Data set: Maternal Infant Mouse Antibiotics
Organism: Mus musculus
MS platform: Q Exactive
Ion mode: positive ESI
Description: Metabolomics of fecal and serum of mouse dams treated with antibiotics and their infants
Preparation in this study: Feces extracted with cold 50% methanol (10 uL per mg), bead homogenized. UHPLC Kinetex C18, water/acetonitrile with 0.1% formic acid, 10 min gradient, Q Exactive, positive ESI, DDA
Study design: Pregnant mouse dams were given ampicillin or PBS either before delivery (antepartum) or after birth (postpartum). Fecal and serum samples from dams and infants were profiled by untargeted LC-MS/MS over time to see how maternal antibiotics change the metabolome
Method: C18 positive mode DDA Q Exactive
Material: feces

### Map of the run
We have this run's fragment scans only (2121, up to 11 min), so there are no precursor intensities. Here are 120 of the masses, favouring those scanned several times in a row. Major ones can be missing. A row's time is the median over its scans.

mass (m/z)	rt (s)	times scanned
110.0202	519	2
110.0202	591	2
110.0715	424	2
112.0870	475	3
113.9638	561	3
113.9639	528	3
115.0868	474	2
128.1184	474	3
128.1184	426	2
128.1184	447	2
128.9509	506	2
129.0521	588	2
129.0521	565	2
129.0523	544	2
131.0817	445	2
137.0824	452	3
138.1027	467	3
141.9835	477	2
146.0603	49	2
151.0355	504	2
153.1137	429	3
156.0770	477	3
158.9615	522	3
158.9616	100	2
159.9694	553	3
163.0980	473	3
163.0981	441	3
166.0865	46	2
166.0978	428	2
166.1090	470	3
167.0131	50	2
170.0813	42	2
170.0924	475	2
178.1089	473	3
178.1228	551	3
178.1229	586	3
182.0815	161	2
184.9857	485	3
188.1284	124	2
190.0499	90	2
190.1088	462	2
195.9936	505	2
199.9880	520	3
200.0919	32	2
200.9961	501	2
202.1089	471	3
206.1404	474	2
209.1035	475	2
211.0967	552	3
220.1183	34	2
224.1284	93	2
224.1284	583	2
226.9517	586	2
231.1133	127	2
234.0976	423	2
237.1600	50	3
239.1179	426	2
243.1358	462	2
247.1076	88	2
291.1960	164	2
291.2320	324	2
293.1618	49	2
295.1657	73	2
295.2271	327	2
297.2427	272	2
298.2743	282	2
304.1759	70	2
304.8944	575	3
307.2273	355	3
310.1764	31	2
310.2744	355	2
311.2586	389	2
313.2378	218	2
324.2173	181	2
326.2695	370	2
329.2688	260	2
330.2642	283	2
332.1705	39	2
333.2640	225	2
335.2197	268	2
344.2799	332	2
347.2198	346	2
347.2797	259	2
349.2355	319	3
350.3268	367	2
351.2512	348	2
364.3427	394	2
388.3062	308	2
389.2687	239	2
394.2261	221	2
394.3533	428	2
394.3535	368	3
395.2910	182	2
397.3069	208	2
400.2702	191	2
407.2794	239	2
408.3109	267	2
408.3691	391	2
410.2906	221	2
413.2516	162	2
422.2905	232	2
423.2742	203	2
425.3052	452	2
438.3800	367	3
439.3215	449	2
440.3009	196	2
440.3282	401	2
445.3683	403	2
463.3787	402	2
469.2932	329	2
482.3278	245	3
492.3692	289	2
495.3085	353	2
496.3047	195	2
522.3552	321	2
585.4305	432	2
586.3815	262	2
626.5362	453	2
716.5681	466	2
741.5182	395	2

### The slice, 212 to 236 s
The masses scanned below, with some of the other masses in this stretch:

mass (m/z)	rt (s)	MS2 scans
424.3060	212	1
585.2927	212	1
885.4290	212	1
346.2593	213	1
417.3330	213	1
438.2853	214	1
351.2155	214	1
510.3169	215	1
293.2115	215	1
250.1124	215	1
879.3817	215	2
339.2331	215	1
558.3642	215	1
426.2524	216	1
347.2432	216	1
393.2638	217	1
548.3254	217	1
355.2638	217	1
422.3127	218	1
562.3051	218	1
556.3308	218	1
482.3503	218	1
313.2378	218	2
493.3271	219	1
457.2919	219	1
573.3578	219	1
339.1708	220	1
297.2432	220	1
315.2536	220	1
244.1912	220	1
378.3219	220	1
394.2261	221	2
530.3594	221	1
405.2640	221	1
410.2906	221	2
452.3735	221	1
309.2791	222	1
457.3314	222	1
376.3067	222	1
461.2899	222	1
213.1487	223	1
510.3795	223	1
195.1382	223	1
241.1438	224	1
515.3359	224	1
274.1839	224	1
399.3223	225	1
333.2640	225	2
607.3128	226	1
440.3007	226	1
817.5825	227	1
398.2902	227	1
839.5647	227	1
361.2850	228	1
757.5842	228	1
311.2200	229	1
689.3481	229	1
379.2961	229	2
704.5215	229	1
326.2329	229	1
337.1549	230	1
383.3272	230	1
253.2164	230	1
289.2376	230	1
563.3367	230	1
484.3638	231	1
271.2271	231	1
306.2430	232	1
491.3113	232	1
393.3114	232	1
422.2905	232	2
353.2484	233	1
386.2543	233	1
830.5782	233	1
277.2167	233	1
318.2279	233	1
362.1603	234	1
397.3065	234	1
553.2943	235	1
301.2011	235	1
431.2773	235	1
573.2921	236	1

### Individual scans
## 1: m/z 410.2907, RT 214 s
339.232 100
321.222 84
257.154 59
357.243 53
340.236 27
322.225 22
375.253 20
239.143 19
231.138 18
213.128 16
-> C23H40NO5+; most likely C23H36O5 as [M+NH4]+. No structure assigned. Confidence 0.96. Class: Steroids and steroid derivatives.
Fragment ions:
375.253 C23H35O4+ (H2O + NH3 lost)
357.243 C23H33O3+ (2 H2O + NH3 lost)
339.232 C23H31O2+
321.222 C23H29O+
213.128 C15H17O+
Structure candidates for C23H36O5 [M+NH4]+, most likely first:
CC(CC(=O)O)C1CCC2C3C(=O)CC4CC(O)CCC4(C)C3CC(O)C12C: 48%
CC12CCC(O)CC1CC(=O)C1C2CC(O)C2(C)C(CCCC(=O)O)CCC12: 5%
CC(CCC(=O)O)C1CCC2C3C(O)CC4CC(O)CCC4(C)C3CC3OC312: 4%
other: 43%

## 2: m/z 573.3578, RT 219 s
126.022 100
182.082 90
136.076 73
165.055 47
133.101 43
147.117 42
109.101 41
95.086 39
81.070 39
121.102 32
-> Tentative composition C29H53N2O7S+. Confidence 0.50.
Fragment ions:
182.082 C9H12NO3+
165.055 C9H9O3+
147.117 C11H15+
136.076 C8H10NO+
126.022 C2H8NO3S+
109.101 C8H13+
95.086 C7H11+
81.070 C6H9+

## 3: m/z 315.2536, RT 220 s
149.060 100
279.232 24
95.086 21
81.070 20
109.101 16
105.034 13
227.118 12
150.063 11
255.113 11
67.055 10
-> C18H35O4+; most likely C18H34O4 as [M+H]+. No structure assigned.

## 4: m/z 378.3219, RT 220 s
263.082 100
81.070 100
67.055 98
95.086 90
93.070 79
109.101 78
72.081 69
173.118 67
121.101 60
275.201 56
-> By mass alone: 173.118 C9H17O3+, 109.101 C8H13+, 95.086 C7H11+, 93.070 C7H9+, 81.070 C6H9+, 72.081 C4H10N+, 67.055 C5H7+. No confident formula. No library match.

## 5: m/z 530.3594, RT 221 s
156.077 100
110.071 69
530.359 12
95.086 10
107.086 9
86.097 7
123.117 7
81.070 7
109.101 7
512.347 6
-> C30H48N3O5+; most likely C30H47N3O5 as [M+H]+. No structure assigned. A better scan would help confirm this. Confidence 0.80.
Fragment ions:
530.359 C30H48N3O5+ (precursor)
156.077 C6H10N3O2+
123.117 C9H15+
110.071 C5H8N3+
109.101 C8H13+
107.086 C8H11+
95.086 C7H11+
86.097 C5H12N+
81.070 C6H9+

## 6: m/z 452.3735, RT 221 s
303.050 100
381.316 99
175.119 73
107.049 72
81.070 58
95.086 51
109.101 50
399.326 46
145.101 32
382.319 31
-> Composition C27H50NO4+; not identified further. Confidence 1.00. Class: Steroids and steroid derivatives.
Fragment ions:
399.326 C27H43O2+ (2 H2O + NH3 lost)
381.316 C27H41O+
145.101 C11H13+
109.101 C8H13+
107.049 C7H7O+
95.086 C7H11+
81.070 C6H9+

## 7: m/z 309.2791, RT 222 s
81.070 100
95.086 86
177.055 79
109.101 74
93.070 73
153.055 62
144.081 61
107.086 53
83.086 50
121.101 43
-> C20H37O2+; most likely C20H36O2 as [M+H]+. No structure assigned. Confidence 0.82.
Fragment ions:
109.101 C8H13+
107.086 C8H11+
95.086 C7H11+
93.070 C7H9+
83.086 C6H11+
81.070 C6H9+

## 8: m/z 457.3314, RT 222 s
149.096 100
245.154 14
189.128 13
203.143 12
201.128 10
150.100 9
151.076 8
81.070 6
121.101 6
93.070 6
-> Tentative composition C29H45O4+. Confidence 0.78.
Fragment ions:
245.154 C16H21O2+
203.143 C14H19O+
201.128 C14H17O+
189.128 C13H17O+
151.076 C9H11O2+
149.096 C10H13O+
93.070 C7H9+
81.070 C6H9+

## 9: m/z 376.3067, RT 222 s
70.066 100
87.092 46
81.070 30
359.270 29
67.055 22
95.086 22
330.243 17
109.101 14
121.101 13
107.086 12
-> Tentative composition C20H42NO5+. Confidence 0.59.
Fragment ions:
109.101 C8H13+
107.086 C8H11+
95.086 C7H11+
81.070 C6H9+
67.055 C5H7+

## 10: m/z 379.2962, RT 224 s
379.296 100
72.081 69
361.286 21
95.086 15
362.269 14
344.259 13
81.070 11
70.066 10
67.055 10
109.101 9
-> Composition C22H39N2O3+; not identified further. Confidence 0.98.
Fragment ions:
379.296 C22H39N2O3+ (precursor)
362.269 C22H36NO3+ (NH3 lost)
361.286 C22H37N2O2+ (H2O lost)
344.259 C22H34NO2+ (H2O + NH3 lost)
109.101 C8H13+
95.086 C7H11+
81.070 C6H9+
72.081 C4H10N+
70.066 C4H8N+
67.055 C5H7+

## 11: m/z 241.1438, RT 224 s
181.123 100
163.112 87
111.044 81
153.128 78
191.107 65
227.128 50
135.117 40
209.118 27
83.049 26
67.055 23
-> C13H21O4+; most likely C13H20O4 as [M+H]+. No structure assigned. Confidence 0.71.
Fragment ions:
227.128 C12H19O4+ (CH2 lost)
209.118 C12H17O3+ (CH4O lost)
191.107 C12H15O2+
181.123 C11H17O2+ (C2H4O2 lost)
163.112 C11H15O+ (C2H6O3 lost)
153.128 C10H17O+ (C3H4O3 lost)
111.044 C6H7O2+
83.049 C5H7O+
67.055 C5H7+
Structure candidates for C13H20O4 [M+H]+, most likely first:
methyl 7-(3-hydroxy-5-oxocyclopenten-1-yl)heptanoate, COC(=O)CCCCCCC1=CC(O)CC1=O: 9%
methyl 7-(2,5-dioxocyclopentyl)heptanoate, COC(=O)CCCCCCC1C(=O)CCC1=O: 9%
methyl 7-(2-methyl-5-oxo-2H-furan-4-yl)heptanoate, COC(=O)CCCCCCC1=CC(C)OC1=O: 4%
methyl 7-(4-hydroxy-5-oxocyclopenten-1-yl)heptanoate, COC(=O)CCCCCCC1=CCC(O)C1=O: 4%
other: 74%

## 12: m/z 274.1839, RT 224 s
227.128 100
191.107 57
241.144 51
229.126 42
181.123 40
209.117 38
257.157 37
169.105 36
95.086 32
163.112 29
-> Composition C14H28NO2S+; not identified further. A better scan would help confirm this. Confidence 0.91.
Fragment ions:
257.157 C14H25O2S+ (NH3 lost)
229.126 C12H21O2S+ (C2H7N lost)
181.123 C11H17O2+
169.105 C10H17S+
163.112 C11H15O+
95.086 C7H11+

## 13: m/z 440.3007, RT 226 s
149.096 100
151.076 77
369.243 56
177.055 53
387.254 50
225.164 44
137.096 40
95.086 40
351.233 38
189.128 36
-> C24H42NO6+; most likely C24H38O6 as [M+NH4]+. No structure assigned. Confidence 0.77. Class: Steroids and steroid derivatives. A better scan would help confirm this.
Fragment ions:
387.254 C24H35O4+ (2 H2O + NH3 lost)
369.243 C24H33O3+
351.233 C24H31O2+
225.164 C17H21+
189.128 C13H17O+
177.055 C10H9O3+
151.076 C9H11O2+
149.096 C10H13O+
137.096 C9H13O+
95.086 C7H11+

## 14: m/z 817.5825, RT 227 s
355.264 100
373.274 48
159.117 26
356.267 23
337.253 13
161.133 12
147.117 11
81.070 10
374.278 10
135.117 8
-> Composition C48H81O10+; not identified further. Confidence 1.00. Class: Steroids and steroid derivatives.
Fragment ions:
373.274 C24H37O3+
355.264 C24H35O2+
337.253 C24H33O+
161.133 C12H17+
159.117 C12H15+
147.117 C11H15+
81.070 C6H9+

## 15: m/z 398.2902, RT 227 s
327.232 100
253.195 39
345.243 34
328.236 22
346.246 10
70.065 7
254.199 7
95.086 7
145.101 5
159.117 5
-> C22H40NO5+; most likely C22H36O5 as [M+NH4]+. No structure assigned. Confidence 0.98. Class: Steroids and steroid derivatives.
Fragment ions:
345.243 C22H33O3+ (2 H2O + NH3 lost)
327.232 C22H31O2+
253.195 C19H25+
159.117 C12H15+
145.101 C11H13+
95.086 C7H11+
Structure candidates for C22H36O5 [M+NH4]+, most likely first:
Bisnorcholic acid, CC(C(=O)O)C1CCC2C3C(O)CC4CC(O)CCC4(C)C3CC(O)C12C: 19%
Dinoravicholic acid, CC(C(=O)O)C1C(O)CC2C3C(O)CC4CC(O)CCC4(C)C3CCC21C: 5%
CC12CCC(O)CC1CC(O)C1C3CCC(CCCC(=O)O)C3C(O)CC12: 5%
Dinorhyocholic acid, CC(C(=O)O)C1CCC2C3C(O)C(O)C4CC(O)CCC4(C)C3CCC12C: 3%
CC(C(=O)O)C1CCC2C3CCC4CC(O)(O)CCC4(C)C3CC(O)C12C: 3%
other: 65%

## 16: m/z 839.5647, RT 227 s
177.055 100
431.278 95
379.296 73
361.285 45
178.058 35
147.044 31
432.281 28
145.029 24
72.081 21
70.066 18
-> By mass alone: 72.081 C4H10N+, 70.066 C4H8N+. Often a marker: 70.066 (proline immonium); isomers are possible. No confident formula. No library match.

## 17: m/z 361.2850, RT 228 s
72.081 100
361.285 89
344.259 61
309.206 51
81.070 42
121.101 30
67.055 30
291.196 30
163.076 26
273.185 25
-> C22H37N2O2+; most likely C22H36N2O2 as [M+H]+. No structure assigned. Confidence 0.70.
Fragment ions:
361.285 C22H37N2O2+ (precursor)
344.259 C22H34NO2+ (NH3 lost)
273.185 C18H25O2+ (C4H12N2 lost)
163.076 C10H11O2+
81.070 C6H9+
72.081 C4H10N+
67.055 C5H7+

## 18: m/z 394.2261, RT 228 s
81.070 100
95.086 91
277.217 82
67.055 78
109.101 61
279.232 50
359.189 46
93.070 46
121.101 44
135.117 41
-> Composition C18H36NO6S+; not identified further. Confidence 0.97. Class: Fatty Acyls.
Fragment ions:
359.189 C18H31O5S+ (H2O + NH3 lost)
109.101 C8H13+
95.086 C7H11+
93.070 C7H9+
81.070 C6H9+
67.055 C5H7+

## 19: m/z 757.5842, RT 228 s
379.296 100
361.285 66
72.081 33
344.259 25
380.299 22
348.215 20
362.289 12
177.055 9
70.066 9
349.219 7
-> Tentative composition C44H77N4O6+. Confidence 0.58.
Fragment ions:
379.296 C22H39N2O3+
361.285 C22H37N2O2+
344.259 C22H34NO2+
177.055 C10H9O3+
72.081 C4H10N+
70.066 C4H8N+

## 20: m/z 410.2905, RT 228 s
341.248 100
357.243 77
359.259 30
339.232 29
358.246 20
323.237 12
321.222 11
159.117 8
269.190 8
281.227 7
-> C23H40NO5+; most likely C23H36O5 as [M+NH4]+. No structure assigned.

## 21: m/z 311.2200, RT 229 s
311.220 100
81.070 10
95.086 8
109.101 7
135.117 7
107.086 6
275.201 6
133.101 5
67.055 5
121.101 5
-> Tentative composition C16H32NaO4+. Another ion of the same compound would help confirm this. Confidence 0.53.
Fragment ions:
311.220 C16H32NaO4+ (precursor)
109.101 C8H13+
107.086 C8H11+
95.086 C7H11+
81.070 C6H9+
67.055 C5H7+

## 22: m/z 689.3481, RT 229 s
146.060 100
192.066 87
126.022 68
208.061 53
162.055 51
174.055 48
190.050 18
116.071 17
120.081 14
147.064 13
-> By mass alone: 120.081 C8H10N+, 116.071 C5H10NO2+. No confident formula. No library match.

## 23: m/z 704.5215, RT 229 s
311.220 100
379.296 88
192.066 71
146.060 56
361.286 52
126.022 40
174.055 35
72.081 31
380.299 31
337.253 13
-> By mass alone: 72.081 C4H10N+. No confident formula. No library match.

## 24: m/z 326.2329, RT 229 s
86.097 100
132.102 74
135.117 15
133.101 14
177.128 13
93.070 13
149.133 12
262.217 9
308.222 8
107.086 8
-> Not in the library, but it fragments like JA-L-Ile (CCC=CCC1C(=O)CCC1CC(=O)NC(C(=O)O)C(C)CC) offset by +2.0157 = +H2. So [M+H]+ of C18H31NO4. Treat the relationship as a lead only.
Fragment ions:
308.222 C18H30NO3+ (H2O lost)
262.217 C17H28NO+ (CH2O2 + H2O lost)
177.128 C12H17O+
149.133 C11H17+
132.102 C6H14NO2+
107.086 C8H11+
93.070 C7H9+
86.097 C5H12N+

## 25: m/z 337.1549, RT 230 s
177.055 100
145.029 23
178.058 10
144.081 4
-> [M+H]+ of C20H20N2O3, probably COc1cc(C=CC(=O)NCCc2c[nH]c3ccccc23)ccc1O. Confidence 0.76.
Fragment ions:
177.055 C10H9O3+ feruloyl acylium
145.029 C9H5O2+
Structure candidates for C20H20N2O3 [M+H]+, most likely first:
COc1cc(C=CC(=O)NCCc2c[nH]c3ccccc23)ccc1O: 76%
other: 24%

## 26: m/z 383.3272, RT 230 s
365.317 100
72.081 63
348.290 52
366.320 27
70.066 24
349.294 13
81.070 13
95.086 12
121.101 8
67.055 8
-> C22H43N2O3+; most likely C22H42N2O3 as [M+H]+. No structure assigned. Confidence 0.97.
Fragment ions:
365.317 C22H41N2O2+ (H2O lost)
348.290 C22H38NO2+ (H2O + NH3 lost)
95.086 C7H11+
81.070 C6H9+
72.081 C4H10N+
70.066 C4H8N+
67.055 C5H7+

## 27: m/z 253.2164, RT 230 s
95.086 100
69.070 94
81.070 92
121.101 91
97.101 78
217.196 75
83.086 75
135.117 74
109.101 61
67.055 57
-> Composition C16H29O2+; not identified further. Confidence 1.00. Class: Fatty Acyls.
Fragment ions:
217.196 C16H25+ (2 H2O lost)
109.101 C8H13+
97.101 C7H13+
95.086 C7H11+
83.086 C6H11+
81.070 C6H9+
69.070 C5H9+
67.055 C5H7+

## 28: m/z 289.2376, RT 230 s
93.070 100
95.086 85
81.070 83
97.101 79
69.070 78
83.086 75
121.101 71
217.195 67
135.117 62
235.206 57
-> C16H33O4+; most likely C16H32O4 as [M+H]+. No structure assigned. Confidence 1.00. Class: Fatty Acyls.
Fragment ions:
235.206 C16H27O+ (3 H2O lost)
217.195 C16H25+
97.101 C7H13+
95.086 C7H11+
93.070 C7H9+
83.086 C6H11+
81.070 C6H9+
69.070 C5H9+
Structure candidates for C16H32O4 [M+H]+, most likely first:
10,16-dihydroxyhexadecanoic acid, O=C(O)CCCCCCCCC(O)CCCCCCO: 13%
9,16-dihydroxy-palmitic acid, O=C(O)CCCCCCCC(O)CCCCCCCO: 5%
11,16-dihydroxyhexadecanoic acid, O=C(O)CCCCCCCCCC(O)CCCCCO: 3%
other: 79%

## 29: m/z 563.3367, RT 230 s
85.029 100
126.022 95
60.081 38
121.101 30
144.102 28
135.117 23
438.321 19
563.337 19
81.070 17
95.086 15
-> C27H51N2O8S+; most likely C27H50N2O8S as [M+H]+. No structure assigned. Confidence 0.95.
Fragment ions:
563.337 C27H51N2O8S+ (precursor)
438.321 C25H44NO5+
144.102 C7H14NO2+
126.022 C2H8NO3S+
95.086 C7H11+
85.029 C4H5O2+
81.070 C6H9+
60.081 C3H10N+
Structure candidates for C27H50N2O8S [M+H]+, most likely first:
C[N+](C)(C)CC(CC(=O)[O-])OC(=O)CCCCCCCC=CCCCCCCCC(=O)NCCS(=O)(=O)O (in silico): 19%
other: 81%

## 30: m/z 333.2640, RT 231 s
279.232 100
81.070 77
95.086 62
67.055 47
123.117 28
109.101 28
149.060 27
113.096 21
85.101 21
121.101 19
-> C18H37O5+; most likely C18H36O5 as [M+H]+. No structure assigned. Confidence 0.98. Class: Fatty Acyls.
Fragment ions:
279.232 C18H31O2+ (3 H2O lost)
123.117 C9H15+
113.096 C7H13O+
109.101 C8H13+
95.086 C7H11+
85.101 C6H13+
81.070 C6H9+
67.055 C5H7+
Structure candidates for C18H36O5 [M+H]+, most likely first:
CCCCCC(O)C(O)CC(O)CCCCCCCCC(=O)O (in silico): 5%
9,10,13-trihydroxystearic acid, CCCCCC(O)CCC(O)C(O)CCCCCCCC(=O)O: 4%
9,12,13-trihydroxyoctadecanoic acid, CCCCCC(O)C(O)CCC(O)CCCCCCCC(=O)O (in silico): 3%
other: 88%

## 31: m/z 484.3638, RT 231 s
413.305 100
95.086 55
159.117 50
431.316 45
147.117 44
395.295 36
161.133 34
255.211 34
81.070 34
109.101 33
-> C27H50NO6+; most likely C27H46O6 as [M+NH4]+. No structure assigned. Confidence 0.93. Class: Steroids and steroid derivatives.
Fragment ions:
431.316 C27H43O4+ (2 H2O + NH3 lost)
413.305 C27H41O3+
395.295 C27H39O2+
255.211 C19H27+
161.133 C12H17+
159.117 C12H15+
147.117 C11H15+
109.101 C8H13+
95.086 C7H11+
81.070 C6H9+
Structure candidates for C27H46O6 [M+NH4]+, most likely first:
CC(CCC(O)C(C)C(=O)O)C1CCC2C3C(O)CC4CC(O)CCC4(C)C3CC(O)C12C: 16%
CC(CCCC(CO)C(=O)O)C1CCC2C3C(O)CC4CC(O)CCC4(C)C3CC(O)C12C: 15%
CC(CC(O)CC(C)C1CCC2C3C(O)CC4CC(O)CCC4(C)C3CC(O)C12C)C(=O)O: 9%
CC(CCCC(C)C1CCC2C3C(O)C(O)C4CC(O)CCC4(C)C3CC(O)C12C)C(=O)O: 4%
CC(CCC(O)C(C)C1CCC2C3C(O)CC4CC(O)CCC4(C)C3CC(O)C12C)C(=O)O: 3%
other: 53%

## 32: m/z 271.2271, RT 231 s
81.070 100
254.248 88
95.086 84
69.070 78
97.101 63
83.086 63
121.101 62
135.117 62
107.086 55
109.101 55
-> C16H31O3+; most likely C16H30O3 as [M+H]+. No structure assigned. Confidence 0.86.
Fragment ions:
109.101 C8H13+
107.086 C8H11+
97.101 C7H13+
95.086 C7H11+
83.086 C6H11+
81.070 C6H9+
69.070 C5H9+

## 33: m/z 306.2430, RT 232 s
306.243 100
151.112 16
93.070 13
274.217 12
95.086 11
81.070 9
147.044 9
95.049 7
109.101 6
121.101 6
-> Composition C19H32NO2+; not identified further. Confidence 0.99.
Fragment ions:
306.243 C19H32NO2+ (precursor)
274.217 C18H28NO+ (CH4O lost)
151.112 C10H15O+
147.044 C9H7O2+
109.101 C8H13+
95.086 C7H11+
95.049 C6H7O+
93.070 C7H9+
81.070 C6H9+

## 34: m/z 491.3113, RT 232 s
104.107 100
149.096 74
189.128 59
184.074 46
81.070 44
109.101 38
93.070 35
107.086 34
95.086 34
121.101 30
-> By mass alone: 149.096 C10H13O+, 109.101 C8H13+, 107.086 C8H11+, 104.107 C5H14NO+, 95.086 C7H11+, 93.070 C7H9+, 81.070 C6H9+. Often a marker: 104.107 (choline); isomers are possible. Formula candidates: C27H43N2O6+, score 0.31. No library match.

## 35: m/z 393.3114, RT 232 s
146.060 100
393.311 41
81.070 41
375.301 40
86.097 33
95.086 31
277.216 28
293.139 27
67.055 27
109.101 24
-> Level 4: C23H40N2O3 | [M+H]+.
Fragment ions:
393.311 C23H41N2O3+ (precursor)
375.301 C23H39N2O2+ (H2O lost)
277.216 C18H29O2+
146.060 C9H8NO+
109.101 C8H13+
95.086 C7H11+
86.097 C5H12N+
81.070 C6H9+
67.055 C5H7+

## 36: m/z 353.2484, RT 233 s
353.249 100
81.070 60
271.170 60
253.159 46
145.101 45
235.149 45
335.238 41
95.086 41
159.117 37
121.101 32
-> Tentative composition C24H33O2+. Confidence 0.82.
Fragment ions:
353.249 C24H33O2+ (precursor)
335.238 C24H31O+ (H2O lost)
271.170 C18H23O2+ (C6H10 lost)
253.159 C18H21O+
235.149 C18H19+
159.117 C12H15+
145.101 C11H13+
95.086 C7H11+
81.070 C6H9+

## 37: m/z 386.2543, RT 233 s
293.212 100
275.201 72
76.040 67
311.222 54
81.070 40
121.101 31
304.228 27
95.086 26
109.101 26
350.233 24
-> C20H36NO6+; most likely C20H35NO6 as [M+H]+. No structure assigned. Confidence 0.96. Class: Carboxylic acids and derivatives.
Fragment ions:
350.233 C20H32NO4+ (2 H2O lost)
311.222 C18H31O4+ (C2H5NO2 lost)
304.228 C19H30NO2+
293.212 C18H29O3+ (C2H7NO3 lost)
275.201 C18H27O2+
109.101 C8H13+
95.086 C7H11+
81.070 C6H9+
76.040 C2H6NO2+

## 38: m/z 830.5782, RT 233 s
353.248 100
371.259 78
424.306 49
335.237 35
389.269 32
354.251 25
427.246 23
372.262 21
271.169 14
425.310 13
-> Tentative composition C48H80NO10+. Another ion of the same compound would help confirm this. Confidence 0.90.
Fragment ions:
424.306 C24H42NO5+
389.269 C24H37O4+
371.259 C24H35O3+
353.248 C24H33O2+
335.237 C24H31O+
271.169 C18H23O2+

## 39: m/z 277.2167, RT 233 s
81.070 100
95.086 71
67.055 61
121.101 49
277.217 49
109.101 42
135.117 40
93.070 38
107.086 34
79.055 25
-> Composition C18H29O2+; not identified further. Confidence 1.00. Class: Fatty Acyls.
Fragment ions:
277.217 C18H29O2+ (precursor)
109.101 C8H13+
107.086 C8H11+
95.086 C7H11+
93.070 C7H9+
81.070 C6H9+
79.055 C6H7+
67.055 C5H7+

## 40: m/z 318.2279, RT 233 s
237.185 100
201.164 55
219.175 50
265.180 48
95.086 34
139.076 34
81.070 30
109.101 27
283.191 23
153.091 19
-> C16H32NO5+; most likely C16H28O5 as [M+NH4]+. No structure assigned. Confidence 0.99.
Fragment ions:
283.191 C16H27O4+ (H2O + NH3 lost)
265.180 C16H25O3+ (2 H2O + NH3 lost)
237.185 C15H25O2+
219.175 C15H23O+
201.164 C15H21+
153.091 C9H13O2+
139.076 C8H11O2+
109.101 C8H13+
95.086 C7H11+
81.070 C6H9+

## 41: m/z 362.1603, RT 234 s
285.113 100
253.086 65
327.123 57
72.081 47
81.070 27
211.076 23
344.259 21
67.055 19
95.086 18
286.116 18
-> Composition C19H24NO6+; not identified further. Confidence 0.96.
Fragment ions:
327.123 C19H19O5+ (H2O + NH3 lost)
285.113 C17H17O4+ (C2H7NO2 lost)
253.086 C16H13O3+
211.076 C14H11O2+
95.086 C7H11+
81.070 C6H9+
67.055 C5H7+

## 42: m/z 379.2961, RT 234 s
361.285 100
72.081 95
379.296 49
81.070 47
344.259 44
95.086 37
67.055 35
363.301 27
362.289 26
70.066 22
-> Tentative composition C22H39N2O3+. Confidence 0.89.
Fragment ions:
379.296 C22H39N2O3+ (precursor)
361.285 C22H37N2O2+ (H2O lost)
344.259 C22H34NO2+ (H2O + NH3 lost)
95.086 C7H11+
81.070 C6H9+
72.081 C4H10N+
70.066 C4H8N+
67.055 C5H7+

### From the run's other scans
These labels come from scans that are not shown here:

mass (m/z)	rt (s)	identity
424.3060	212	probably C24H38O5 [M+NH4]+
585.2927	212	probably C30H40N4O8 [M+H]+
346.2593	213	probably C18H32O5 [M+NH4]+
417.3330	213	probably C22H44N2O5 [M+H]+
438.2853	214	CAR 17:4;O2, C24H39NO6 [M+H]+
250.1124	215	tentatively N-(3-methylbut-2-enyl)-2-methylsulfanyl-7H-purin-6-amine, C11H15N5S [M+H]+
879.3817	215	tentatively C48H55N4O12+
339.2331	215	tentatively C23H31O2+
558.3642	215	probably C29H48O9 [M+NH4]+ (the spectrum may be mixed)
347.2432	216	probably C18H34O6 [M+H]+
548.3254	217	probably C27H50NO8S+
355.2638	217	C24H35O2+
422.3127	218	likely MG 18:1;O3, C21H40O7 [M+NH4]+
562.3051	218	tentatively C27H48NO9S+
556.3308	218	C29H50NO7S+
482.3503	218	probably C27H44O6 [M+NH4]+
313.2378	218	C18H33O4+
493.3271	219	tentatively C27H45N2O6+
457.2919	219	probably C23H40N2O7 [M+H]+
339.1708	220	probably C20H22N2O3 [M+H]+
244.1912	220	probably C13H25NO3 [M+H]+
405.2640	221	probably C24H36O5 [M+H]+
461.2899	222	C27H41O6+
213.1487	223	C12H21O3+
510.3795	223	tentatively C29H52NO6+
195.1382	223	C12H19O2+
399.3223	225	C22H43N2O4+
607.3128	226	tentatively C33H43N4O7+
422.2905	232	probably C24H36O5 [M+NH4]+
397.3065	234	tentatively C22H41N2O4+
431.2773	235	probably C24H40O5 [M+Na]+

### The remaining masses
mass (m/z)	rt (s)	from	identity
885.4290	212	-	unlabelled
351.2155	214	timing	probably [M+Na]+ of the molecule that gives 346.2593 (C18H32O5)
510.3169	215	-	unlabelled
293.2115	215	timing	probably [M+H-2H2O]+ of the molecule that gives 346.2593 (C18H32O5)
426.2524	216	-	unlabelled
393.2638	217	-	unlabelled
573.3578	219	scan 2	tentatively C29H53N2O7S+
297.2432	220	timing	probably [M+H-2H2O]+ of the molecule that gives 333.2640 (C18H36O5)
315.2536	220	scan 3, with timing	probably [M+H-H2O]+ of the molecule that gives 333.2640 (C18H36O5)
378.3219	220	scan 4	unlabelled
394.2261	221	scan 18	C18H36NO6S+
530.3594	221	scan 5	probably C30H47N3O5 [M+H]+
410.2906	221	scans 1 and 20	probably C23H36O5 [M+NH4]+
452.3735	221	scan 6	C27H50NO4+
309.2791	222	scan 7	probably C20H36O2 [M+H]+
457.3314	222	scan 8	tentatively C29H45O4+
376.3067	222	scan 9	tentatively C20H42NO5+
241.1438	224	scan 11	probably C13H20O4 [M+H]+
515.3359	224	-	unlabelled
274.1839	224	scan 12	probably C14H28NO2S+
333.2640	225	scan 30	probably C18H36O5 [M+H]+
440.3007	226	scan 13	probably C24H38O6 [M+NH4]+
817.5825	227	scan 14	C48H81O10+
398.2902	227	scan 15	probably C22H36O5 [M+NH4]+
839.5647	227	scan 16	unlabelled
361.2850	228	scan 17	probably C22H36N2O2 [M+H]+
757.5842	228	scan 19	tentatively C44H77N4O6+
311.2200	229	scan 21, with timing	probably [M+Na]+ of the molecule that gives 289.2376 (C16H32O4)
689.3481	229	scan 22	unlabelled
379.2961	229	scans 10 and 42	C22H39N2O3+
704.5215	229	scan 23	unlabelled
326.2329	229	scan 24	probably C18H31NO4 [M+H]+
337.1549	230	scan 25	likely COc1cc(C=CC(=O)NCCc2c[nH]c3ccccc23)ccc1O, C20H20N2O3 [M+H]+
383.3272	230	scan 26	probably C22H42N2O3 [M+H]+
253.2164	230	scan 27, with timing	probably [M+H-2H2O]+ of the molecule that gives 289.2376 (C16H32O4)
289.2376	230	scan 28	probably C16H32O4 [M+H]+
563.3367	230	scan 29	probably C27H50N2O8S [M+H]+
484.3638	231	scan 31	probably C27H46O6 [M+NH4]+
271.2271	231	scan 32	probably C16H30O3 [M+H]+
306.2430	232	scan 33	C19H32NO2+
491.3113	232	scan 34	unlabelled
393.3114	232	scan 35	probably C23H40N2O3 [M+H]+
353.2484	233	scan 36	tentatively C24H33O2+
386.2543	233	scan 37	probably C20H35NO6 [M+H]+
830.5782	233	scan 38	tentatively C48H80NO10+
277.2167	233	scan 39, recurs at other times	C18H29O2+ (perhaps background, or a peak's tail)
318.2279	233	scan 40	probably C16H28O5 [M+NH4]+
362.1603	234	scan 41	C19H24NO6+
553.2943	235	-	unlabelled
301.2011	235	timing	probably [M+H]+ of the molecule that gives 318.2279 (C16H28O5)
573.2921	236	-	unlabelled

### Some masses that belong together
- At 213 s, 3 masses probably come from one molecule, C18H32O5: 346.2593 [M+NH4]+, 351.2155 [M+Na]+ and 293.2115 [M+H-2H2O]+.
- At 225 s, 3 masses probably come from one molecule, C18H36O5: 333.2640 [M+H]+, 315.2536 [M+H-H2O]+ and 297.2432 [M+H-2H2O]+.
- At 230 s, 3 masses probably come from one molecule, C16H32O4: 289.2376 [M+H]+, 311.2200 [M+Na]+ and 253.2164 [M+H-2H2O]+.
- At 233 s, 2 masses probably come from one molecule, C16H28O5: 318.2279 [M+NH4]+ and 301.2011 [M+H]+.